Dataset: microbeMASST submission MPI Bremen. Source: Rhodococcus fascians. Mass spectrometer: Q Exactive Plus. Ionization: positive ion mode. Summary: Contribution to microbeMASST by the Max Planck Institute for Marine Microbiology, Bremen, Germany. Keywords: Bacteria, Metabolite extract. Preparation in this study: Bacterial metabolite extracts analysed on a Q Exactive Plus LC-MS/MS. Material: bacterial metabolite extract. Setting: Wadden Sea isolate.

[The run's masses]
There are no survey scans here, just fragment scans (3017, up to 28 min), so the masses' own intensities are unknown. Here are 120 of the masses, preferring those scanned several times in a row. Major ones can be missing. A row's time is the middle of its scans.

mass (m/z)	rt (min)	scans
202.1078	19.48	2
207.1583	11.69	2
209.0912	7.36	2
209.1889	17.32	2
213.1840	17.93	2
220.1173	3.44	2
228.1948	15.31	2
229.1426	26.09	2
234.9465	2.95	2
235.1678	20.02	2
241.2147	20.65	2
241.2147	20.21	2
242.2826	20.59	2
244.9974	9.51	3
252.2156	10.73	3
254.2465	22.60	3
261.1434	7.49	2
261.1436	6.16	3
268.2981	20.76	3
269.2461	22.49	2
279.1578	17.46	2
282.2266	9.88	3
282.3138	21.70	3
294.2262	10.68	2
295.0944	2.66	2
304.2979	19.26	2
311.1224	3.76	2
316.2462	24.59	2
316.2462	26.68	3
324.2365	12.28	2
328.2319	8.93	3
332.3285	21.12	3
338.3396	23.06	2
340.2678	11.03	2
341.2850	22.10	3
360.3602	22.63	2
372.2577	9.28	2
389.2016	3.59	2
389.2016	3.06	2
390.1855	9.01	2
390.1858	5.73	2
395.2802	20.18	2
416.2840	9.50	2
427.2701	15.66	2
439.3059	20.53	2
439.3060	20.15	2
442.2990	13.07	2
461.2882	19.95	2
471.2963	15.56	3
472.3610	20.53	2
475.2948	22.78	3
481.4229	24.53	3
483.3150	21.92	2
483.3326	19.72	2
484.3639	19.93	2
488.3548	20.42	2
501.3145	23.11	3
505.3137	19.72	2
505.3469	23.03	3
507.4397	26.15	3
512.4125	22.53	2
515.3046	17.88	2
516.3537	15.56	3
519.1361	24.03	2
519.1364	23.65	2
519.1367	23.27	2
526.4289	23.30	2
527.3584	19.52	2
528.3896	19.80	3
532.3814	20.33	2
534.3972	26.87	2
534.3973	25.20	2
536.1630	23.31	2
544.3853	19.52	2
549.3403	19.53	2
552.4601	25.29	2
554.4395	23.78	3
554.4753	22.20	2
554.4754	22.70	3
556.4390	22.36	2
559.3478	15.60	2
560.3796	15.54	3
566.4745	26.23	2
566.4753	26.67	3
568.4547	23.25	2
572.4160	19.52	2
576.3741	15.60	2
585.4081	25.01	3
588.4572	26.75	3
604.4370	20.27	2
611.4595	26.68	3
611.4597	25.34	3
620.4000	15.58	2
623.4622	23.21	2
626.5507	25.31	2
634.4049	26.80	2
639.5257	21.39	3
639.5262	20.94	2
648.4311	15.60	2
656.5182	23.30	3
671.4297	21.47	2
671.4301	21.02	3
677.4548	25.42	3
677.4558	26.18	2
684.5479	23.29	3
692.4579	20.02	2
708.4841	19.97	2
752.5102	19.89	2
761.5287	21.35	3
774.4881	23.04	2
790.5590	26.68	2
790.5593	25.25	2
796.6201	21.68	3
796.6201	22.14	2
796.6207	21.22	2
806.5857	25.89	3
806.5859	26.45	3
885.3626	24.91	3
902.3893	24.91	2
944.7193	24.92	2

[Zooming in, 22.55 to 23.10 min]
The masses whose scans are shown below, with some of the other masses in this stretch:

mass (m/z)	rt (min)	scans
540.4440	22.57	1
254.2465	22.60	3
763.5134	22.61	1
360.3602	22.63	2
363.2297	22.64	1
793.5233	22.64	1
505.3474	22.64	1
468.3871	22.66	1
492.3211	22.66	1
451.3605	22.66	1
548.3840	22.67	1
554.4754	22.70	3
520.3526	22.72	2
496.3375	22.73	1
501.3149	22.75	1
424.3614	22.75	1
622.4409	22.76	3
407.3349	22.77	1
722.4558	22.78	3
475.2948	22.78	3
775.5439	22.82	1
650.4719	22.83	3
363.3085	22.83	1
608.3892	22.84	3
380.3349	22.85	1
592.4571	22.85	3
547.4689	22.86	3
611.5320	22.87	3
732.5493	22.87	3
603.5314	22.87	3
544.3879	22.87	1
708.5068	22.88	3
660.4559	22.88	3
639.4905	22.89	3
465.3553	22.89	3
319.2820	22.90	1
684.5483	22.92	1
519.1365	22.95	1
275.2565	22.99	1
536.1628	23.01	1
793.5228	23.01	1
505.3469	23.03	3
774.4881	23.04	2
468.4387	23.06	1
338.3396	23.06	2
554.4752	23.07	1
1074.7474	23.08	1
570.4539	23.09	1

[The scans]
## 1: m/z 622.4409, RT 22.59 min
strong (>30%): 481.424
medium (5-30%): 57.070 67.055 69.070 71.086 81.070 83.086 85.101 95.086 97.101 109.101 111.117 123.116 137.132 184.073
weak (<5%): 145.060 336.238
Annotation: Composition C32H65NO8P+; not identified further. Class: Glycerophospholipids.
Peaks: 57.070 = C4H9+; 67.055 = C5H7+; 69.070 = C5H9+; 71.086 = C5H11+; 81.070 = C6H9+; 83.086 = C6H11+; 85.101 = C6H13+; 95.086 = C7H11+; 97.101 = C7H13+; 109.101 = C8H13+; 111.117 = C8H15+; 137.132 = C10H17+; 184.073 = C5H15NO4P+; 481.424 = C30H57O4+ loss of C2H8NO4P

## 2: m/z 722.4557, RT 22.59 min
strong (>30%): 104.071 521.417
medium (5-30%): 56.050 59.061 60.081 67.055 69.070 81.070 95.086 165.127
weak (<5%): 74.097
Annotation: Fragments with one fitting formula: 165.127 C11H17O+, 104.071 C4H10NO2+, 95.086 C7H11+, 81.070 C6H9+, 69.070 C5H9+, 67.055 C5H7+, 60.081 C3H10N+, 59.061 C2H7N2+, 56.050 C3H6N+.

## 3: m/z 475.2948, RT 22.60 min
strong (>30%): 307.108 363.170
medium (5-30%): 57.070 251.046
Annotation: Tentatively bis(2,4-ditert-butylphenyl) hydrogen phosphate, CC(C)(C)c1ccc(OP(=O)(O)Oc2ccc(C(C)(C)C)cc2C(C)(C)C)c(C(C)(C)C)c1 (C28H43O4P, [M+H]+). Class: Organic phosphoric acids and derivatives.
Structure candidates for C28H43O4P [M+H]+, most likely first: 0.59 bis(2,4-ditert-butylphenyl) hydrogen phosphate, CC(C)(C)c1ccc(OP(=O)(O)Oc2ccc(C(C)(C)C)cc2C(C)(C)C)c(C(C)(C)C)c1; 0.41 something else
Peaks: 57.070 = C4H9+; 251.046 = C12H12O4P+; 307.108 = C16H20O4P+ loss of C12H24; 363.170 = C20H28O4P+ loss of C8H16

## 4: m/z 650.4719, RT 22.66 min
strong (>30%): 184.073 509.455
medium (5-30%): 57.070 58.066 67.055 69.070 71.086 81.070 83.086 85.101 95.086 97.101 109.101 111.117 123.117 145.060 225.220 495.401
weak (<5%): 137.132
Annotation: Composition C34H69NO8P+; not identified further.
Peaks: 57.070 = C4H9+; 58.066 = C3H8N+; 67.055 = C5H7+; 69.070 = C5H9+; 71.086 = C5H11+; 81.070 = C6H9+; 83.086 = C6H11+; 85.101 = C6H13+; 95.086 = C7H11+; 97.101 = C7H13+; 109.101 = C8H13+; 111.117 = C8H15+; 137.132 = C10H17+; 184.073 = C5H15NO4P+; 225.220 = C15H29O+; 509.455 = C32H61O4+ loss of C2H8NO4P

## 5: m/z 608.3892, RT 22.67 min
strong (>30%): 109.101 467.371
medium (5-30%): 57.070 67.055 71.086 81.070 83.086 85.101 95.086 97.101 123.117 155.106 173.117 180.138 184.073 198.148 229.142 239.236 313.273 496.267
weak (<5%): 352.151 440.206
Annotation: Composition C30H59NO9P+; not identified further.
Peaks: 57.070 = C4H9+; 67.055 = C5H7+; 71.086 = C5H11+; 81.070 = C6H9+; 83.086 = C6H11+; 85.101 = C6H13+; 95.086 = C7H11+; 97.101 = C7H13+; 109.101 = C8H13+; 155.106 = C9H15O2+; 173.117 = C9H17O3+; 180.138 = C11H18NO+; 184.073 = C5H15NO4P+; 198.148 = C11H20NO2+; 229.142 = C12H21O4+; 239.236 = C16H31O+; 313.273 = C19H37O3+; 352.151 = C14H27NO7P+; 467.371 = C28H51O5+ loss of C2H8NO4P; 496.267 = C22H43NO9P+ loss of C8H16

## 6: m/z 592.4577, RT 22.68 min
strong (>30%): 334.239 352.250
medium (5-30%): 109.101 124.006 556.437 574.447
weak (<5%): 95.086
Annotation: Likely formula C32H65NO6S ([M+H]+, ion C32H66NO6S+). Class: Fatty Acyls.
Structure candidates for C32H65NO6S [M+H]+, most likely first: 0.23 CC(C)CCCCCCCCCCCC(O)C(CS(=O)(=O)O)NC(=O)C(O)CCCCCCCCCCC(C)C; 0.03 CCCCCCCCCCCCCCC(O)C(CS(=O)(=O)O)NC(=O)C(O)CCCCCCCCCCCCC; 0.74 something else
Peaks: 95.086 = C7H11+; 109.101 = C8H13+; 124.006 = C2H6NO3S+; 334.239 = C17H36NO3S+; 352.250 = C17H38NO4S+; 556.437 = C32H62NO4S+ loss of 2 H2O; 574.447 = C32H64NO5S+ loss of H2O

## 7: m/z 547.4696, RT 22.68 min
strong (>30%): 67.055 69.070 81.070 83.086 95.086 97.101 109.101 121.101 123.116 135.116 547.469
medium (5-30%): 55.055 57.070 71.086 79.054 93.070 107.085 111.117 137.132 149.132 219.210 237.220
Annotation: Likely formula C35H64O5 ([M+H-H2O]+, ion C35H63O4+).
Peaks: 55.055 = C4H7+; 57.070 = C4H9+; 67.055 = C5H7+; 69.070 = C5H9+; 71.086 = C5H11+; 79.054 = C6H7+; 81.070 = C6H9+; 83.086 = C6H11+; 93.070 = C7H9+; 95.086 = C7H11+; 97.101 = C7H13+; 107.085 = C8H11+; 109.101 = C8H13+; 111.117 = C8H15+; 121.101 = C9H13+; 135.116 = C10H15+; 137.132 = C10H17+; 149.132 = C11H17+; 219.210 = C16H27+; 237.220 = C16H29O+; 547.469 = C35H63O4+ precursor

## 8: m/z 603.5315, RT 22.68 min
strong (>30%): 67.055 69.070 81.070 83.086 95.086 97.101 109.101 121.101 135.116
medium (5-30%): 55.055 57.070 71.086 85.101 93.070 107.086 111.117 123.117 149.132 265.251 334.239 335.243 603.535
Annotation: Composition C39H71O4+; not identified further. Class: Glycerolipids.
Peaks: 55.055 = C4H7+; 57.070 = C4H9+; 67.055 = C5H7+; 69.070 = C5H9+; 71.086 = C5H11+; 81.070 = C6H9+; 83.086 = C6H11+; 85.101 = C6H13+; 93.070 = C7H9+; 95.086 = C7H11+; 97.101 = C7H13+; 107.086 = C8H11+; 109.101 = C8H13+; 111.117 = C8H15+; 121.101 = C9H13+; 135.116 = C10H15+; 149.132 = C11H17+; 265.251 = C18H33O+; 603.535 = C39H71O4+ precursor

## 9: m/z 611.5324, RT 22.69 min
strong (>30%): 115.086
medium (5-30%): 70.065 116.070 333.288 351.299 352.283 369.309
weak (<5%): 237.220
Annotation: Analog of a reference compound (CCCCCCCCCCCCCCC(=O)OC(CCCCCCC)CCCCCCC(=O)NC(CCCN)C(=O)O); mass difference +14.0157, +CH2. Ion C36H71N2O5+, neutral C36H70N2O5. Probably one more CH2 (methylated form or homolog); the site is not known. The link is tentative.
Peaks: 70.065 = C4H8N+; 115.086 = C5H11N2O+; 116.070 = C5H10NO2+; 237.220 = C16H29O+; 333.288 = C21H37N2O+; 351.299 = C21H39N2O2+; 352.283 = C21H38NO3+; 369.309 = C21H41N2O3+

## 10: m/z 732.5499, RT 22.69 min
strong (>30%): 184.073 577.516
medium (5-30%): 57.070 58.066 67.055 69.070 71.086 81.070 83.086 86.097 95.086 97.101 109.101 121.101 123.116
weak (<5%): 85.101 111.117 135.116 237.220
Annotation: phosphatidylcholine; PC 32:1; C40H78NO8P; [M+H]+.
Peaks: 57.070 = C4H9+; 58.066 = C3H8N+; 67.055 = C5H7+; 69.070 = C5H9+; 71.086 = C5H11+; 81.070 = C6H9+; 83.086 = C6H11+; 85.101 = C6H13+; 86.097 = C5H12N+; 95.086 = C7H11+; 97.101 = C7H13+; 109.101 = C8H13+; 111.117 = C8H15+; 121.101 = C9H13+; 135.116 = C10H15+; 184.073 = C5H15NO4P+; 237.220 = C16H29O+; 577.516 = C37H69O4+ loss of C3H10NO4P

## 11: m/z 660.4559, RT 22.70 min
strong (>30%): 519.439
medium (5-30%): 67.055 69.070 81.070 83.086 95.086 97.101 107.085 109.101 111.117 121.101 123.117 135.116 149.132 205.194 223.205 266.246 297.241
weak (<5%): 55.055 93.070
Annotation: Fragments are those of a phosphatidylethanolamine. Mass fits PE 30:2, C35H66NO8P, as [M+H]+.
Peaks: 55.055 = C4H7+; 67.055 = C5H7+; 69.070 = C5H9+; 81.070 = C6H9+; 83.086 = C6H11+; 93.070 = C7H9+; 95.086 = C7H11+; 97.101 = C7H13+; 107.085 = C8H11+; 109.101 = C8H13+; 111.117 = C8H15+; 121.101 = C9H13+; 135.116 = C10H15+; 149.132 = C11H17+; 205.194 = C15H25+; 223.205 = C15H27O+; 266.246 = C17H32NO+; 297.241 = C18H33O3+; 519.439 = C33H59O4+ loss of C2H8NO4P

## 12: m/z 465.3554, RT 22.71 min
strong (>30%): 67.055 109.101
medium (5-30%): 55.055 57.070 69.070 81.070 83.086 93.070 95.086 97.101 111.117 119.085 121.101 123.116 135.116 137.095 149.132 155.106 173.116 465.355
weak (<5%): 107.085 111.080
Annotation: Composition C28H49O5+; not identified further. May be an in-source fragment.
Peaks: 55.055 = C4H7+; 57.070 = C4H9+; 67.055 = C5H7+; 69.070 = C5H9+; 81.070 = C6H9+; 83.086 = C6H11+; 93.070 = C7H9+; 95.086 = C7H11+; 97.101 = C7H13+; 107.085 = C8H11+; 109.101 = C8H13+; 111.080 = C7H11O+; 111.117 = C8H15+; 119.085 = C9H11+; 121.101 = C9H13+; 135.116 = C10H15+; 137.095 = C9H13O+; 149.132 = C11H17+; 155.106 = C9H15O2+; 173.116 = C9H17O3+; 465.355 = C28H49O5+ precursor

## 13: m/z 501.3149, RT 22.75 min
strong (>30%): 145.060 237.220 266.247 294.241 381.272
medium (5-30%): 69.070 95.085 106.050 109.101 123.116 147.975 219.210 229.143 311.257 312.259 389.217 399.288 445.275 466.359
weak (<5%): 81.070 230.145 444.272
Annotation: Likely formula C25H44N2O8 ([M+H]+, ion C25H45N2O8+).
Peaks: 69.070 = C5H9+; 81.070 = C6H9+; 95.085 = C7H11+; 106.050 = C3H8NO3+; 109.101 = C8H13+; 145.060 = C5H9N2O3+; 219.210 = C16H27+; 229.143 = C12H21O4+; 237.220 = C16H29O+; 266.247 = C17H32NO+; 294.241 = C18H32NO2+; 311.257 = C19H35O3+ loss of C6H10N2O5; 389.217 = C19H33O8+ loss of C6H12N2

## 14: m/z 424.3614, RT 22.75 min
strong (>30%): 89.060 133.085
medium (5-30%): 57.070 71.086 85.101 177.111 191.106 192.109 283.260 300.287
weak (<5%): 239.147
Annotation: [M+NH4]+ of C22H46O6; a weak lead is Laureth-5, CCCCCCCCCCCCOCCOCCOCCOCCOCCO or something close to it. Class: Organooxygen compounds.
Peaks: 57.070 = C4H9+; 71.086 = C5H11+; 85.101 = C6H13+

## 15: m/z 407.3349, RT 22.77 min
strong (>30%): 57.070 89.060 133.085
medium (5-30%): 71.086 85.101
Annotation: Elutes with scan 14, and together they fit one molecule, C22H46O6, as [M+NH4]+ there and [M+H]+ here. Level 2: Laureth-5 | C22H46O6 | [M+H]+ | CCCCCCCCCCCCOCCOCCOCCOCCOCCO Chain, branch and double-bond positions are not determined. Belongs to Organooxygen compounds.
Peaks: 57.070 = C4H9+; 71.086 = C5H11+; 85.101 = C6H13+

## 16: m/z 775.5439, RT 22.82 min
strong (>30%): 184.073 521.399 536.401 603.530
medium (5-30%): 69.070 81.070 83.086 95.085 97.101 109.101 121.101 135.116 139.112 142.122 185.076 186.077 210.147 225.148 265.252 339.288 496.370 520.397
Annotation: Fragments with one fitting formula: 142.122 C8H16NO+, 139.112 C9H15O+, 135.116 C10H15+, 121.101 C9H13+, 109.101 C8H13+, 97.101 C7H13+, 95.085 C7H11+, 83.086 C6H11+, 81.070 C6H9+, 69.070 C5H9+.

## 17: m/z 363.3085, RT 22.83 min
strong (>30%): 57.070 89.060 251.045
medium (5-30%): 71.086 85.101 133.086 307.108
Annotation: Likely 3,6,9,12-Tetraoxatetracosan-1-ol, CCCCCCCCCCCCOCCOCCOCCOCCO or a close isomer (C20H42O5, [M+H]+). Class: Organooxygen compounds.
Peaks: 57.070 = C4H9+; 71.086 = C5H11+; 85.101 = C6H13+

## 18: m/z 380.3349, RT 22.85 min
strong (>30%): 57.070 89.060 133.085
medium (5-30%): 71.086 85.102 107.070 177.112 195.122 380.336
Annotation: Appears at about the same time as scan 17, and the two masses fit one molecule, C20H42O5, as [M+H]+ there and [M+NH4]+ here. Likely 3,6,9,12-Tetraoxatetracosan-1-ol, CCCCCCCCCCCCOCCOCCOCCOCCO or a close isomer (C20H42O5, [M+NH4]+). Class: Organooxygen compounds.
Peaks: 57.070 = C4H9+; 71.086 = C5H11+; 85.102 = C6H13+; 107.070 = C4H11O3+; 195.122 = C8H19O5+ loss of C12H27N; 380.336 = C20H46NO5+ precursor

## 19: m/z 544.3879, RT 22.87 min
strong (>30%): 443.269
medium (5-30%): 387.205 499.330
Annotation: Ranked ion formulas (unconfirmed): C35H50N3O2+, score 0.09.

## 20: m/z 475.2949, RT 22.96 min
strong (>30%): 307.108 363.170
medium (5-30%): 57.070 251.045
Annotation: Tentatively bis(2,4-ditert-butylphenyl) hydrogen phosphate, CC(C)(C)c1ccc(OP(=O)(O)Oc2ccc(C(C)(C)C)cc2C(C)(C)C)c(C(C)(C)C)c1 (C28H43O4P, [M+H]+). Class: Organic phosphoric acids and derivatives.
Structure candidates for C28H43O4P [M+H]+, most likely first: 0.59 bis(2,4-ditert-butylphenyl) hydrogen phosphate, CC(C)(C)c1ccc(OP(=O)(O)Oc2ccc(C(C)(C)C)cc2C(C)(C)C)c(C(C)(C)C)c1; 0.41 something else
Peaks: 57.070 = C4H9+; 251.045 = C12H12O4P+; 307.108 = C16H20O4P+ loss of C12H24; 363.170 = C20H28O4P+ loss of C8H16

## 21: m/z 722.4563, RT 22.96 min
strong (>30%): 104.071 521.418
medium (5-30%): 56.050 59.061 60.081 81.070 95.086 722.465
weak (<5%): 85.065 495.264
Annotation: Fragments with one fitting formula: 104.071 C4H10NO2+, 95.086 C7H11+, 81.070 C6H9+, 60.081 C3H10N+, 59.061 C2H7N2+, 56.050 C3H6N+.

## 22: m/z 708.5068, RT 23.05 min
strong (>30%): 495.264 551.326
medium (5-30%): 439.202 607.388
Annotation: Ranked ion formulas (unconfirmed): C46H66N3O3+, score 0.09.

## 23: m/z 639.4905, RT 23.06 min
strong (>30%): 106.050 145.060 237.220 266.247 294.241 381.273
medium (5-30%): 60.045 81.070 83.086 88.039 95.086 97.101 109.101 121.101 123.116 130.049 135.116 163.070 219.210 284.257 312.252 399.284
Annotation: Likely formula C36H66N2O7 ([M+H]+, ion C36H67N2O7+).
Peaks: 60.045 = C2H6NO+; 81.070 = C6H9+; 83.086 = C6H11+; 88.039 = C3H6NO2+; 95.086 = C7H11+; 97.101 = C7H13+; 106.050 = C3H8NO3+; 109.101 = C8H13+; 121.101 = C9H13+; 130.049 = C5H8NO3+; 135.116 = C10H15+; 145.060 = C5H9N2O3+; 163.070 = C5H11N2O4+; 219.210 = C16H27+; 237.220 = C16H29O+; 266.247 = C17H32NO+; 284.257 = C17H34NO2+; 294.241 = C18H32NO2+; 312.252 = C18H34NO3+; 381.273 = C21H37N2O4+; 399.284 = C21H39N2O5+

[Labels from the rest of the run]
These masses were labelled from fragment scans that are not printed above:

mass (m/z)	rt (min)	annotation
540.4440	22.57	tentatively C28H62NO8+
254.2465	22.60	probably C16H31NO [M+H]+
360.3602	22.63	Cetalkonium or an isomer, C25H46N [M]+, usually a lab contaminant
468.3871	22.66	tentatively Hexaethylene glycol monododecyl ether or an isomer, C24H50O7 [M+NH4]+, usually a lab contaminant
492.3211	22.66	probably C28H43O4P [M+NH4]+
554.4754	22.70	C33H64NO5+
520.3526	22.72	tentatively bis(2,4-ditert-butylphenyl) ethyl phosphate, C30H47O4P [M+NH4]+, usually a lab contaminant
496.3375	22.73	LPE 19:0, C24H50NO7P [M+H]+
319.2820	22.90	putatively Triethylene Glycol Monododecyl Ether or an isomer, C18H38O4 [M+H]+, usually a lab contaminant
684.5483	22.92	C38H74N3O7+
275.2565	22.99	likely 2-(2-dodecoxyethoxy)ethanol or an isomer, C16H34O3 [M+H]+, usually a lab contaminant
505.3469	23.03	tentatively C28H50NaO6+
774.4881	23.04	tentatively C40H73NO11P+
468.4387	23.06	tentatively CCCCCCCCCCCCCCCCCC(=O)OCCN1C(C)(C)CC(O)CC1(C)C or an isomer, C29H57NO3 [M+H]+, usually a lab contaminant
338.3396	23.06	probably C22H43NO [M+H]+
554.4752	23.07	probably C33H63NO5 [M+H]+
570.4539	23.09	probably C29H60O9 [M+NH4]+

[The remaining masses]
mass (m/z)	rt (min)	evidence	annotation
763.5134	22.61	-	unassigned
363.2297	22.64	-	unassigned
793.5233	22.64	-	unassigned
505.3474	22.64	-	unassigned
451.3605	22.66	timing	probably [M+H]+ of the molecule that gives 468.3871 (tentatively Hexaethylene glycol monododecyl ether or an isomer), usually a lab contaminant
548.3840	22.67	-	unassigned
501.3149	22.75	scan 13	probably C25H44N2O8 [M+H]+
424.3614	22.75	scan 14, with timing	probably [M+NH4]+ of the molecule that gives 407.3349 (putatively Laureth-5 or an isomer), usually a lab contaminant
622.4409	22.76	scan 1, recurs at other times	C32H65NO8P+ (perhaps background, or a peak's tail)
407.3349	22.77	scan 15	putatively Laureth-5 or an isomer, C22H46O6 [M+H]+, usually a lab contaminant
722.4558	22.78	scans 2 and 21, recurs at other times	unassigned (perhaps background, or a peak's tail)
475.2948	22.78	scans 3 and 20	tentatively bis(2,4-ditert-butylphenyl) hydrogen phosphate, C28H43O4P [M+H]+, usually a lab contaminant
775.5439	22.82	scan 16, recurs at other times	unassigned (perhaps background, or a peak's tail)
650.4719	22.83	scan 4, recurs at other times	C34H69NO8P+ (perhaps background, or a peak's tail)
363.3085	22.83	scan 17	likely 3,6,9,12-Tetraoxatetracosan-1-ol or an isomer, C20H42O5 [M+H]+, usually a lab contaminant
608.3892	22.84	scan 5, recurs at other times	C30H59NO9P+ (perhaps background, or a peak's tail)
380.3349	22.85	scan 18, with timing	probably [M+NH4]+ of the molecule that gives 363.3085 (likely 3,6,9,12-Tetraoxatetracosan-1-ol or an isomer), usually a lab contaminant
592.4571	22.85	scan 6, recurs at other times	probably C32H65NO6S [M+H]+ (perhaps background, or a peak's tail)
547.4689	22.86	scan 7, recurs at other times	probably C35H64O5 [M+H-H2O]+ (perhaps background, or a peak's tail)
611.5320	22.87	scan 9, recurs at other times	C36H71N2O5+ (perhaps background, or a peak's tail)
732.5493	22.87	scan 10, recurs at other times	PC 32:1, C40H78NO8P [M+H]+ (perhaps background, or a peak's tail)
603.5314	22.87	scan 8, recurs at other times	C39H71O4+ (perhaps background, or a peak's tail)
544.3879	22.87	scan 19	unassigned
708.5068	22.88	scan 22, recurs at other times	unassigned (perhaps background, or a peak's tail)
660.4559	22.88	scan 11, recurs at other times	PE 30:2, C35H66NO8P [M+H]+ (perhaps background, or a peak's tail)
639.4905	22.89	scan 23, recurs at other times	probably C36H66N2O7 [M+H]+ (perhaps background, or a peak's tail)
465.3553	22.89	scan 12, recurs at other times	probably C28H49O5+ (perhaps background, or a peak's tail)
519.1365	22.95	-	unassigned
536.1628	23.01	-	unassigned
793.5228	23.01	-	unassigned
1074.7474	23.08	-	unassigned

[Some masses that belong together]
- At 22.66 min, 2 masses probably come from one molecule, tentatively Hexaethylene glycol monododecyl ether or an isomer (C24H50O7), usually a lab contaminant: 468.3871 [M+NH4]+ and 451.3605 [M+H]+.
- At 22.77 min, 2 masses probably come from one molecule, putatively Laureth-5 or an isomer (C22H46O6), usually a lab contaminant: 407.3349 [M+H]+ and 424.3614 [M+NH4]+.
- At 22.83 min, 2 masses probably come from one molecule, likely 3,6,9,12-Tetraoxatetracosan-1-ol or an isomer (C20H42O5), usually a lab contaminant: 363.3085 [M+H]+ and 380.3349 [M+NH4]+.